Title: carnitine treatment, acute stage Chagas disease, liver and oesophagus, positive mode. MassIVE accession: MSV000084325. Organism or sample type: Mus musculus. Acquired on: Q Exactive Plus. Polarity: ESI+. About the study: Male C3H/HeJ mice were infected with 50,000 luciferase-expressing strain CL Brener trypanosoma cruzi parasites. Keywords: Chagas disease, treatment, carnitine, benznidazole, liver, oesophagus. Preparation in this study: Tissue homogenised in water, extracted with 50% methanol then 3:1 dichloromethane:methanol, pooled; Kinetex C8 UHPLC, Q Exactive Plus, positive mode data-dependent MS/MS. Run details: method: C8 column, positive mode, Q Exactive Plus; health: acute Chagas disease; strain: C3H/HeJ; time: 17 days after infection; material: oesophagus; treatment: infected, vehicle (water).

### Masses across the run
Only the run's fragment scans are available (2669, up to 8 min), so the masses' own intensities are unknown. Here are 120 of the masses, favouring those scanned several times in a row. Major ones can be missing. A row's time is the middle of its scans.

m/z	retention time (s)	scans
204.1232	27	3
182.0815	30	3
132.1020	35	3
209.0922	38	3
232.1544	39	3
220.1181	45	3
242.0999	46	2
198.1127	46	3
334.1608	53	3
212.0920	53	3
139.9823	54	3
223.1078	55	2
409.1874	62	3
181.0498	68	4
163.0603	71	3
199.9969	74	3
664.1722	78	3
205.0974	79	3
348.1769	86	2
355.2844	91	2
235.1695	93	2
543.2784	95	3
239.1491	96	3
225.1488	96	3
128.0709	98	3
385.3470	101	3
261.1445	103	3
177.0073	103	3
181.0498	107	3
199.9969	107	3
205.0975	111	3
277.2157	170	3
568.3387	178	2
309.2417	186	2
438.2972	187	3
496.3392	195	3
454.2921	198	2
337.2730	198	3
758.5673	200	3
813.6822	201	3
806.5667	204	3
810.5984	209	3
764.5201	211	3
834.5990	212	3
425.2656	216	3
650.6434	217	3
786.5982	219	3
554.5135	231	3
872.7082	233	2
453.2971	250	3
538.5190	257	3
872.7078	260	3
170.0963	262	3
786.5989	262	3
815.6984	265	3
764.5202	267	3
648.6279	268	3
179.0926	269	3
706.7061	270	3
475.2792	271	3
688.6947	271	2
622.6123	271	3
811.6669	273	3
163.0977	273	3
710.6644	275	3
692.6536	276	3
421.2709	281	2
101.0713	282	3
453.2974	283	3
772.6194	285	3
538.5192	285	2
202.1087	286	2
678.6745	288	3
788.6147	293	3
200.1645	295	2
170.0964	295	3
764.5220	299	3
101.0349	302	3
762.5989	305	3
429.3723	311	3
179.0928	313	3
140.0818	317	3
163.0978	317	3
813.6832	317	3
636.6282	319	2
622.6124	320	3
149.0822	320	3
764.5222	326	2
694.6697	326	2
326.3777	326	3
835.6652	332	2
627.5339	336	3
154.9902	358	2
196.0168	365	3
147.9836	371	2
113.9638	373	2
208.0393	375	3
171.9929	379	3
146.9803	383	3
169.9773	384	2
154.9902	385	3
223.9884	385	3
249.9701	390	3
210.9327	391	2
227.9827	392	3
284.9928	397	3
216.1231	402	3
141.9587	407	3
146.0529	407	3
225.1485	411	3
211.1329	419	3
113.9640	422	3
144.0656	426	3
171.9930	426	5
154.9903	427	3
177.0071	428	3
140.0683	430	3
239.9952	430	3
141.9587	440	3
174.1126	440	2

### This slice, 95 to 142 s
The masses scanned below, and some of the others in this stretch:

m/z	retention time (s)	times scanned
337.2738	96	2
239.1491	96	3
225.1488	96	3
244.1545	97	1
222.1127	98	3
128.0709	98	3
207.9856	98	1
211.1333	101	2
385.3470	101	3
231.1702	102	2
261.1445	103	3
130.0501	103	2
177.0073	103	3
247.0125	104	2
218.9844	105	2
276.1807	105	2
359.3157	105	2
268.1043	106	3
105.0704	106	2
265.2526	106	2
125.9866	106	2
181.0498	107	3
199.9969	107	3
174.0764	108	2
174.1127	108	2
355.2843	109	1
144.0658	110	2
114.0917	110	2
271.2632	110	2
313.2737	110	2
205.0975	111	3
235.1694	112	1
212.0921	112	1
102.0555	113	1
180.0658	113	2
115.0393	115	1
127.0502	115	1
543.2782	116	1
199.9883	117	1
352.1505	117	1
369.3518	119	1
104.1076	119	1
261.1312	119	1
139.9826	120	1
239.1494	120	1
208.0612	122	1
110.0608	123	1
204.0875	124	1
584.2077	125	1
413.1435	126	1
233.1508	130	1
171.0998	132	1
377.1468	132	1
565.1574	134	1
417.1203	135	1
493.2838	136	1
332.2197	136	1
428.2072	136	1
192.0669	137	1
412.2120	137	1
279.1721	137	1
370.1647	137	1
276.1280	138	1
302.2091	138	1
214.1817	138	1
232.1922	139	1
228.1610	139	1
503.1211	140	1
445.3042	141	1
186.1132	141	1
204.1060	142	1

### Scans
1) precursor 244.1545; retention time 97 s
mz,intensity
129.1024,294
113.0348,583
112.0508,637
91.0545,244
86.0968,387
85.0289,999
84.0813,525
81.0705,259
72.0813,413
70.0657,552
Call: Tentative composition C12H22NO4+.
Peak formulas, by exact mass: 91.0545 C7H7+; 86.0968 C5H12N+; 85.0289 C4H5O2+; 84.0813 C5H10N+; 81.0705 C6H9+; 72.0813 C4H10N+; 70.0657 C4H8N+

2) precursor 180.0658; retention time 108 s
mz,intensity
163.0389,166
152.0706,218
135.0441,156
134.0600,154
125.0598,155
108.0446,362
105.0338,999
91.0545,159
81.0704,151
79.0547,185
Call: Ion C9H10NO3+, likely [M+H]+ of C9H9NO3; structure open.
Peak formulas, by exact mass: 163.0389 C9H7O3+; 152.0706 C8H10NO2+; 135.0441 C8H7O2+; 134.0600 C8H8NO+; 125.0598 C7H9O2+; 108.0446 C6H6NO+; 105.0338 C7H5O+; 91.0545 C7H7+; 81.0704 C6H9+; 79.0547 C6H7+
Possible structures (probability): dopa, NC(Cc1ccc(O)c(O)c1)C(=O)O as [M+H-H2O]+ 8%; Hippuric acid, O=C(O)CNC(=O)c1ccccc1 as [M+H]+ 3%; not listed 89%

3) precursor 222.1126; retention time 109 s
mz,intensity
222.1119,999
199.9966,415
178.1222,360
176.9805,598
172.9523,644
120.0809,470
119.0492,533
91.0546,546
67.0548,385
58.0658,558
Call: Ion C12H16NO3+, likely [M+H]+ of C12H15NO3; structure open. This scan alone may not settle the call.
Peak formulas, by exact mass: 222.1119 C12H16NO3+ (precursor); 178.1222 C11H16NO+; 120.0809 C8H10N+; 119.0492 C8H7O+; 91.0546 C7H7+; 67.0548 C5H7+; 58.0658 C3H8N+
Possible structures for C12H15NO3 [M+H]+ (probability): 3-phenyl-2-(propanoylamino)propanoic acid, CCC(=O)NC(Cc1ccccc1)C(=O)O 20%; not listed 80%

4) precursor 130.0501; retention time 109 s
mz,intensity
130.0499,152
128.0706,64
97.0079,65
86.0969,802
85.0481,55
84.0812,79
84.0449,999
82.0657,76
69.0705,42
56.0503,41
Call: [M+H]+ of C5H7NO3; probably Pyroglutamic acid, O=C1CCC(C(=O)O)N1 or a near isomer.
Peak formulas, by exact mass: 130.0499 C5H8NO3+ (precursor); 84.0449 C4H6NO+; 56.0503 C3H6N+
Possible structures for C5H7NO3 [M+H]+ (probability): Pyroglutamic acid, O=C1CCC(C(=O)O)N1 39%; 4-hydroxy-2,3-dihydro-1H-pyrrole-2-carboxylic acid, O=C(O)C1CC(O)=CN1 3%; not listed 58%

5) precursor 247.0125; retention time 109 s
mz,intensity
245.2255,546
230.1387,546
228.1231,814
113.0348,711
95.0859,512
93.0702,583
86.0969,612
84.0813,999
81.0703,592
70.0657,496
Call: By mass alone: 113.0348 C4H5N2O2+.

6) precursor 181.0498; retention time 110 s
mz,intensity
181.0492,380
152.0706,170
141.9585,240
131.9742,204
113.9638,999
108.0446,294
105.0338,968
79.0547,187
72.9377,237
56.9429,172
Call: By mass alone: 108.0446 C6H6NO+, 79.0547 C6H7+.

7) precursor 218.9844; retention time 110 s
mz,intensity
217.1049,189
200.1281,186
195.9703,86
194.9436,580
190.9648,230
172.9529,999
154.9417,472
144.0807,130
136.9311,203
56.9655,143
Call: No annotation.

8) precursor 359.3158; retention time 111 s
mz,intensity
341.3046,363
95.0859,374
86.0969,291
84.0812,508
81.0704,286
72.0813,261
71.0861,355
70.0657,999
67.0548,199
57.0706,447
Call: By mass alone: 95.0859 C7H11+, 86.0969 C5H12N+, 84.0812 C5H10N+, 81.0704 C6H9+, 72.0813 C4H10N+, 71.0861 C5H11+, 70.0657 C4H8N+, 67.0548 C5H7+, 57.0706 C4H9+. Often a marker: 86.0969 (leucine or isoleucine immonium), 84.0812 (lysine or pipecolate immonium), 70.0657 (proline immonium); isomers are possible.

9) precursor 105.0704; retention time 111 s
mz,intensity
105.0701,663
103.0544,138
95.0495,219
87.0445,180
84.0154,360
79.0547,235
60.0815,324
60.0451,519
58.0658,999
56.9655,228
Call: Tentative composition C8H9+. Possibly formed in the source. Some main peaks are unassigned, so the spectrum may be mixed.

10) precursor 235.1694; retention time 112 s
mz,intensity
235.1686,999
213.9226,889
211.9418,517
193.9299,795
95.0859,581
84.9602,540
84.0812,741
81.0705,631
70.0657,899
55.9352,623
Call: By mass alone: 95.0859 C7H11+, 84.0812 C5H10N+, 81.0705 C6H9+, 70.0657 C4H8N+. Often a marker: 84.0812 (lysine or pipecolate immonium), 70.0657 (proline immonium); isomers are possible.

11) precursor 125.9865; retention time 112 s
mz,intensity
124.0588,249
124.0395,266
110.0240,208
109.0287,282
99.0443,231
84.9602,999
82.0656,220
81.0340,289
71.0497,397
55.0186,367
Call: Not annotated.

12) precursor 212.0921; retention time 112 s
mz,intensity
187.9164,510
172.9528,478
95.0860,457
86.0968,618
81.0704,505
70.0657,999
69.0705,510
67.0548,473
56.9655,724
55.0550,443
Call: Tentative composition C10H14NO4+.
Peak formulas, by exact mass: 95.0860 C7H11+; 81.0704 C6H9+; 70.0657 C4H8N+; 69.0705 C5H9+; 67.0548 C5H7+; 55.0550 C4H7+

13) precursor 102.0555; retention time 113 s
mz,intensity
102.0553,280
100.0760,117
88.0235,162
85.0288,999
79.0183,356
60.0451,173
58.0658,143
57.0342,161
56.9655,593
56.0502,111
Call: Ion C4H8NO2+, likely [M+H]+ of C4H7NO2; structure open.
Peak formulas, by exact mass: 102.0553 C4H8NO2+ (precursor); 85.0288 C4H5O2+; 60.0451 C2H6NO+; 58.0658 C3H8N+; 57.0342 C3H5O+; 56.0502 C3H6N+
Possible structures for C4H7NO2 [M+H]+ (probability): Acetoacetamide, CC(=O)CC(N)=O 24%; not listed 76%

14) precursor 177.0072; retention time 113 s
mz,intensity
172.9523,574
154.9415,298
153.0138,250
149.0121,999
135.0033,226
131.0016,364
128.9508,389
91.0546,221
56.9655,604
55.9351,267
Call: Probably not a sample metabolite as such: iron adduct ion, FeC2H9N4O2+.

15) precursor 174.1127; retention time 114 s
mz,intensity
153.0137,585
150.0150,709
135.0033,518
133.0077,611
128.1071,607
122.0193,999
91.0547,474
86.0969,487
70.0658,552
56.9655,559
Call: Tentative composition C8H16NO3+. This scan alone may not settle the call.

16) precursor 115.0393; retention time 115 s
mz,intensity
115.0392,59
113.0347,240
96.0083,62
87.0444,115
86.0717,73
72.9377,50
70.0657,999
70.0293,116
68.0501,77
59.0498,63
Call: Mass differences fit CO to 87.0444. By mass alone: 87.0444 C4H7O2+, 70.0293 C3H4NO+, 59.0498 C3H7O+.

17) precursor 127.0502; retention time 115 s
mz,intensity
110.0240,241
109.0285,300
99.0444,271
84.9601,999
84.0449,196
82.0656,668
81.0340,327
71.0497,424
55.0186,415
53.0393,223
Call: Ion C5H7N2O2+, likely [M+H]+ of C5H6N2O2; structure open.

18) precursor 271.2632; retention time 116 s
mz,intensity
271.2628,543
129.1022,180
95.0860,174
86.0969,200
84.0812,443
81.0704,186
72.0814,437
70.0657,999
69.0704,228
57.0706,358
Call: By mass alone: 70.0657 C4H8N+, 69.0704 C5H9+, 57.0706 C4H9+. Often a marker: 70.0657 (proline immonium); isomers are possible.

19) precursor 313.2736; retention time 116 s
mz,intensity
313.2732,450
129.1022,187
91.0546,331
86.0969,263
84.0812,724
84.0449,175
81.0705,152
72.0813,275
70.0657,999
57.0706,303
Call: By mass alone: 91.0546 C7H7+, 86.0969 C5H12N+, 84.0812 C5H10N+, 84.0449 C4H6NO+, 81.0705 C6H9+, 72.0813 C4H10N+, 70.0657 C4H8N+, 57.0706 C4H9+. Often a marker: 91.0546 (benzyl or tropylium), 86.0969 (leucine or isoleucine immonium), 84.0812 (lysine or pipecolate immonium); isomers are possible.

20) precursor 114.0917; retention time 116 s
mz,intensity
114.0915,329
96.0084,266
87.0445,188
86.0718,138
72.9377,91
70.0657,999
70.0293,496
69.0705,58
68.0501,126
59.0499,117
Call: Ion C6H12NO+, likely [M+H]+ of C6H11NO; structure open.
Peak formulas, by exact mass: 114.0915 C6H12NO+ (precursor); 70.0657 C4H8N+; 70.0293 C3H4NO+; 69.0705 C5H9+; 68.0501 C4H6N+; 59.0499 C3H7O+

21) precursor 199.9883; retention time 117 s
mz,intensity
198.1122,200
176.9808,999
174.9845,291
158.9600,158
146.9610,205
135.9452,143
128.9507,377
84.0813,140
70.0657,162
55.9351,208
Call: Likely inorganic or metal-containing ion. This scan alone may not settle the call.

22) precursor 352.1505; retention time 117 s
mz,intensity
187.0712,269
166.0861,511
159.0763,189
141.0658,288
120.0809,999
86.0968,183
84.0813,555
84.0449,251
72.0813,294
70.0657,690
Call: Tentatively Ala-Asp-Phe, CC(N)C(=O)NC(CC(=O)O)C(=O)NC(Cc1ccccc1)C(=O)O or a related isomer (C16H21N3O6, [M+H]+).
Peak formulas, by exact mass: 187.0712 C7H11N2O4+; 166.0861 C9H12NO2+; 159.0763 C6H11N2O3+; 141.0658 C6H9N2O2+; 120.0809 C8H10N+; 86.0968 C5H12N+; 84.0813 C5H10N+; 84.0449 C4H6NO+; 72.0813 C4H10N+; 70.0657 C4H8N+
Possible structures for C16H21N3O6 [M+H]+ (probability): Ala-Asp-Phe, CC(N)C(=O)NC(CC(=O)O)C(=O)NC(Cc1ccccc1)C(=O)O 29%; not listed 71%

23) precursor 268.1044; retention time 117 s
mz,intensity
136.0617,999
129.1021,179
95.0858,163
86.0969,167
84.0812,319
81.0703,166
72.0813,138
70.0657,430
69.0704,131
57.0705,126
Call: [M+H]+ of C10H13N5O4; probably Adenosine, Nc1ncnc2c1ncn2C1OC(CO)C(O)C1O or a near isomer. This scan alone may not settle the call.
Peak formulas, by exact mass: 136.0617 C5H6N5+; 95.0858 C7H11+; 84.0812 C5H10N+; 81.0703 C6H9+; 72.0813 C4H10N+; 70.0657 C4H8N+; 69.0704 C5H9+; 57.0705 C4H9+
Possible structures for C10H13N5O4 [M+H]+ (probability): Adenosine, Nc1ncnc2c1ncn2C1OC(CO)C(O)C1O 39%; not listed 61%

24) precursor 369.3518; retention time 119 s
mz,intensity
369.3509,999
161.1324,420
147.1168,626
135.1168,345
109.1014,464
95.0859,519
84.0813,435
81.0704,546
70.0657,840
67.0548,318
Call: By mass alone: 161.1324 C12H17+, 147.1168 C11H15+, 135.1168 C10H15+, 109.1014 C8H13+, 95.0859 C7H11+, 84.0813 C5H10N+, 81.0704 C6H9+, 70.0657 C4H8N+, 67.0548 C5H7+. Often a marker: 84.0813 (lysine or pipecolate immonium), 70.0657 (proline immonium); isomers are possible.

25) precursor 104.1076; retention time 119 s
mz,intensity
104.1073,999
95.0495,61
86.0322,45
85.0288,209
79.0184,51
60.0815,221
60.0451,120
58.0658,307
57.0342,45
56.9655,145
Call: Tentative composition C5H14NO+.
Peak formulas, by exact mass: 104.1073 C5H14NO+ (precursor); 60.0815 C3H10N+; 60.0451 C2H6NO+; 58.0658 C3H8N+; 57.0342 C3H5O+

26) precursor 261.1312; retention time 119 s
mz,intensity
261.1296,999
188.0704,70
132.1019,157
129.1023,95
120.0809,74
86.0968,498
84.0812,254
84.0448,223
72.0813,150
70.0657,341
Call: By mass alone: 120.0809 C8H10N+, 86.0968 C5H12N+, 84.0812 C5H10N+, 84.0448 C4H6NO+, 72.0813 C4H10N+, 70.0657 C4H8N+. Often a marker: 86.0968 (leucine or isoleucine immonium), 84.0812 (lysine or pipecolate immonium), 84.0448 (glutamate or glutamine fragment); isomers are possible.

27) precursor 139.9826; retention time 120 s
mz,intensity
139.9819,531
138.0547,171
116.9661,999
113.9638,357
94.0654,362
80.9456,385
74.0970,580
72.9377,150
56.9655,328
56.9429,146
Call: Likely inorganic or metal-containing ion. This scan alone may not settle the call.

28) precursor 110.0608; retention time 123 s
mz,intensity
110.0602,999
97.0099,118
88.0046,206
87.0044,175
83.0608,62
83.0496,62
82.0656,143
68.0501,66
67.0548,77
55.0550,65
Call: Mass differences fit HCN to 83.0496, CO to 82.0656, C2H2O to 68.0501, HNCO to 67.0548. By mass alone: 83.0496 C5H7O+, 82.0656 C5H8N+, 68.0501 C4H6N+, 67.0548 C5H7+, 55.0550 C4H7+.

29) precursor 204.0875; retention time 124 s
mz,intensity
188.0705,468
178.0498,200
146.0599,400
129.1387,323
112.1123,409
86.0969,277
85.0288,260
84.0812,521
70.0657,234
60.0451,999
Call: Tentative composition C8H14NO5+. This scan alone may not settle the call.
Peak formulas, by exact mass: 86.0969 C5H12N+; 85.0288 C4H5O2+; 84.0812 C5H10N+; 70.0657 C4H8N+; 60.0451 C2H6NO+
Possible structures for C8H15NO6 [M+H-H2O]+ (probability): N-acetylglucosamine, CC(=O)NC1C(O)OC(CO)C(O)C1O 6%; N-Acetyl-glucopyranosylamine, CC(=O)NC1OC(CO)C(O)C(O)C1O 4%; not listed 90%

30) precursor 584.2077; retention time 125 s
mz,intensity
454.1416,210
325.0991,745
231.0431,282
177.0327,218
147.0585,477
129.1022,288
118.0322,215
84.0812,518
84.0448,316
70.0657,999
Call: Tentative composition C21H38N5O10S2+.
Peak formulas, by exact mass: 177.0327 C5H9N2O3S+; 147.0585 C5H11N2OS+; 129.1022 C6H13N2O+; 118.0322 C4H8NOS+; 84.0812 C5H10N+; 84.0448 C4H6NO+; 70.0657 C4H8N+
Possible structures for C21H37N5O10S2 [M+H]+ (probability): CC(C)(CO)C(O)C(=O)NCCC(=O)NCCSSCC(NC(=O)CCC(N)C(=O)O)C(=O)NCC(=O)O (in silico) 16%; not listed 84%

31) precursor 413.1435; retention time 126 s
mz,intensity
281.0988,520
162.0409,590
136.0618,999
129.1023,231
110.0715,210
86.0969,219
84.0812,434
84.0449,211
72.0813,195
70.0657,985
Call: Tentatively N6-Threonylcarbamoyladenosine, CC(O)C(NC(=O)Nc1ncnc2c1ncn2C1OC(CO)C(O)C1O)C(=O)O (C15H20N6O8, [M+H]+).
Peak formulas, by exact mass: 136.0618 C5H6N5+; 129.1023 C6H13N2O+; 110.0715 C5H8N3+; 86.0969 C5H12N+; 84.0812 C5H10N+; 84.0449 C4H6NO+; 72.0813 C4H10N+; 70.0657 C4H8N+
Possible structures for C15H20N6O8 [M+H]+ (probability): N6-Threonylcarbamoyladenosine, CC(O)C(NC(=O)Nc1ncnc2c1ncn2C1OC(CO)C(O)C1O)C(=O)O 68%; not listed 32%

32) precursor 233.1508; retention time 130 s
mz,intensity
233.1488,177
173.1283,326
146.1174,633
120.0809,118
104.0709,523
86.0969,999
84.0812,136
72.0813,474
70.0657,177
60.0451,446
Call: By mass alone: 104.0709 C4H10NO2+, 86.0969 C5H12N+, 84.0812 C5H10N+, 72.0813 C4H10N+, 70.0657 C4H8N+, 60.0451 C2H6NO+. Often a marker: 86.0969 (leucine or isoleucine immonium), 70.0657 (proline immonium); isomers are possible.

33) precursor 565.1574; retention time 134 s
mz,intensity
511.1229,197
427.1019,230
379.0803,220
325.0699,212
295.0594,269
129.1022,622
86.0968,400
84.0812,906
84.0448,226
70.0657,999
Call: Candidate ion formulas, none certain: C30H26N2NaO8+, score 0.20; C26H30ClN2O10+, score 0.09. By mass alone: 86.0968 C5H12N+, 84.0812 C5H10N+, 84.0448 C4H6NO+, 70.0657 C4H8N+. Often a marker: 86.0968 (leucine or isoleucine immonium), 84.0812 (lysine or pipecolate immonium), 84.0448 (glutamate or glutamine fragment); isomers are possible.

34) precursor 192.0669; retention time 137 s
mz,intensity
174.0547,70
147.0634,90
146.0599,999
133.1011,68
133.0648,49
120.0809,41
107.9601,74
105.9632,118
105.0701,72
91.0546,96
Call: By mass alone: 105.0701 C8H9+, 91.0546 C7H7+.

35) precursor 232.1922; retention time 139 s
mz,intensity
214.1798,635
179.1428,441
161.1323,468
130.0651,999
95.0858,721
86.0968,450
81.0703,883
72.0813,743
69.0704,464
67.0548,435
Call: By mass alone: 161.1323 C12H17+, 86.0968 C5H12N+, 72.0813 C4H10N+, 69.0704 C5H9+. Often a marker: 86.0968 (leucine or isoleucine immonium); isomers are possible.

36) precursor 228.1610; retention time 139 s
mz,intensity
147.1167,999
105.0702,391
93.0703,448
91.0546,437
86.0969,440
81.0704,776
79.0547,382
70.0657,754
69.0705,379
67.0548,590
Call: By mass alone: 93.0703 C7H9+, 86.0969 C5H12N+, 81.0704 C6H9+, 79.0547 C6H7+, 70.0657 C4H8N+, 69.0705 C5H9+, 67.0548 C5H7+. Often a marker: 86.0969 (leucine or isoleucine immonium), 70.0657 (proline immonium); isomers are possible.

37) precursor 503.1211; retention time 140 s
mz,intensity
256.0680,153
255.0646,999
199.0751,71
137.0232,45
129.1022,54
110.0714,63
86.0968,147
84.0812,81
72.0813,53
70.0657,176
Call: By mass alone: 110.0714 C5H8N3+, 86.0968 C5H12N+, 84.0812 C5H10N+, 72.0813 C4H10N+, 70.0657 C4H8N+. Often a marker: 70.0657 (proline immonium); isomers are possible.

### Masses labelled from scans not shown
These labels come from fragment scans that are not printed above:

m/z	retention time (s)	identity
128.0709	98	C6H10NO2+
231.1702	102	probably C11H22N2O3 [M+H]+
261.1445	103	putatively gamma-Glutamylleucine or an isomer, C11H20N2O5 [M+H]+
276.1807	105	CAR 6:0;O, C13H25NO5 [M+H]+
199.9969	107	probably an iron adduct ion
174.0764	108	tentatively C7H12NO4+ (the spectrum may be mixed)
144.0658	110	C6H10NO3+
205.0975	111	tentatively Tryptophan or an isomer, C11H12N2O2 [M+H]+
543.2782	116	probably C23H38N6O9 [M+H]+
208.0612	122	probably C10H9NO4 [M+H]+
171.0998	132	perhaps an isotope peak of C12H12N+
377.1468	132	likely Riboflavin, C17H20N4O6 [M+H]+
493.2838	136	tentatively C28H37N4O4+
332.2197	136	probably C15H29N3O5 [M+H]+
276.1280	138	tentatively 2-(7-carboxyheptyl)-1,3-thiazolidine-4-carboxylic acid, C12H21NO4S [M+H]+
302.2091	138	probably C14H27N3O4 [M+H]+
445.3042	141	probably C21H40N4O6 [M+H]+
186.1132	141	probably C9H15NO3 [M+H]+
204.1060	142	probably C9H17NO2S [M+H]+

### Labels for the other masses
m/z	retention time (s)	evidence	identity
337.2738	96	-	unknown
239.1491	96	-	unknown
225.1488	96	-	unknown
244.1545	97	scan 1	tentatively C12H22NO4+
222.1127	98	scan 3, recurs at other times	probably C12H15NO3 [M+H]+ (perhaps background, or a peak's tail)
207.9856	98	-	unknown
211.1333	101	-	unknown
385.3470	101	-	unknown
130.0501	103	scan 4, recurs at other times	likely Pyroglutamic acid or an isomer, C5H7NO3 [M+H]+ (perhaps background, or a peak's tail)
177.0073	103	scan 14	probably an iron adduct ion
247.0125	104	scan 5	unknown
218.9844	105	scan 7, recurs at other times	unknown (perhaps background, or a peak's tail)
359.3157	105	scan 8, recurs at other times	unknown (perhaps background, or a peak's tail)
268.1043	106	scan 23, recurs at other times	likely Adenosine or an isomer, C10H13N5O4 [M+H]+ (perhaps background, or a peak's tail)
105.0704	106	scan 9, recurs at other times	tentatively C8H9+ (the spectrum may be mixed) (perhaps background, or a peak's tail)
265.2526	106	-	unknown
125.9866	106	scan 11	unknown
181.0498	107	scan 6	unknown
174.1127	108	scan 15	tentatively C8H16NO3+
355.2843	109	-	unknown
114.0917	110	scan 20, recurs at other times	probably C6H11NO [M+H]+ (perhaps background, or a peak's tail)
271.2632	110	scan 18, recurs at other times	unknown (perhaps background, or a peak's tail)
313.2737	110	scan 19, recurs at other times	unknown (perhaps background, or a peak's tail)
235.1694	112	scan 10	unknown
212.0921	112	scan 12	tentatively C10H14NO4+
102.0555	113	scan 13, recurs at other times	probably C4H7NO2 [M+H]+ (perhaps background, or a peak's tail)
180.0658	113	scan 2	probably C9H9NO3 [M+H]+
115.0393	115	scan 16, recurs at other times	unknown (perhaps background, or a peak's tail)
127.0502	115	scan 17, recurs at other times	probably C5H6N2O2 [M+H]+ (perhaps background, or a peak's tail)
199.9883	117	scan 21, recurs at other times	probably an inorganic or metal-containing ion (perhaps background, or a peak's tail)
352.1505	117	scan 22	tentatively Ala-Asp-Phe or an isomer, C16H21N3O6 [M+H]+
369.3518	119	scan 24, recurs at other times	unknown (perhaps background, or a peak's tail)
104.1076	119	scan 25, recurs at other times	tentatively C5H14NO+ (perhaps background, or a peak's tail)
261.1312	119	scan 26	unknown
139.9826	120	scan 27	probably an inorganic or metal-containing ion
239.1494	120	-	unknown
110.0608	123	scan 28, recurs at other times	unknown (perhaps background, or a peak's tail)
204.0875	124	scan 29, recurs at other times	tentatively C8H14NO5+ (perhaps background, or a peak's tail)
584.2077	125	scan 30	tentatively C21H38N5O10S2+
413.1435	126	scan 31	tentatively N6-Threonylcarbamoyladenosine, C15H20N6O8 [M+H]+
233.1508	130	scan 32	unknown
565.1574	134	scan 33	unknown
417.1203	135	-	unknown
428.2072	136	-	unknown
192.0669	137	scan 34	unknown
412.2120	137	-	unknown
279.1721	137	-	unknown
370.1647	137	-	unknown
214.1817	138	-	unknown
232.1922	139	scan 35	unknown
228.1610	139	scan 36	unknown
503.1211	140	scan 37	unknown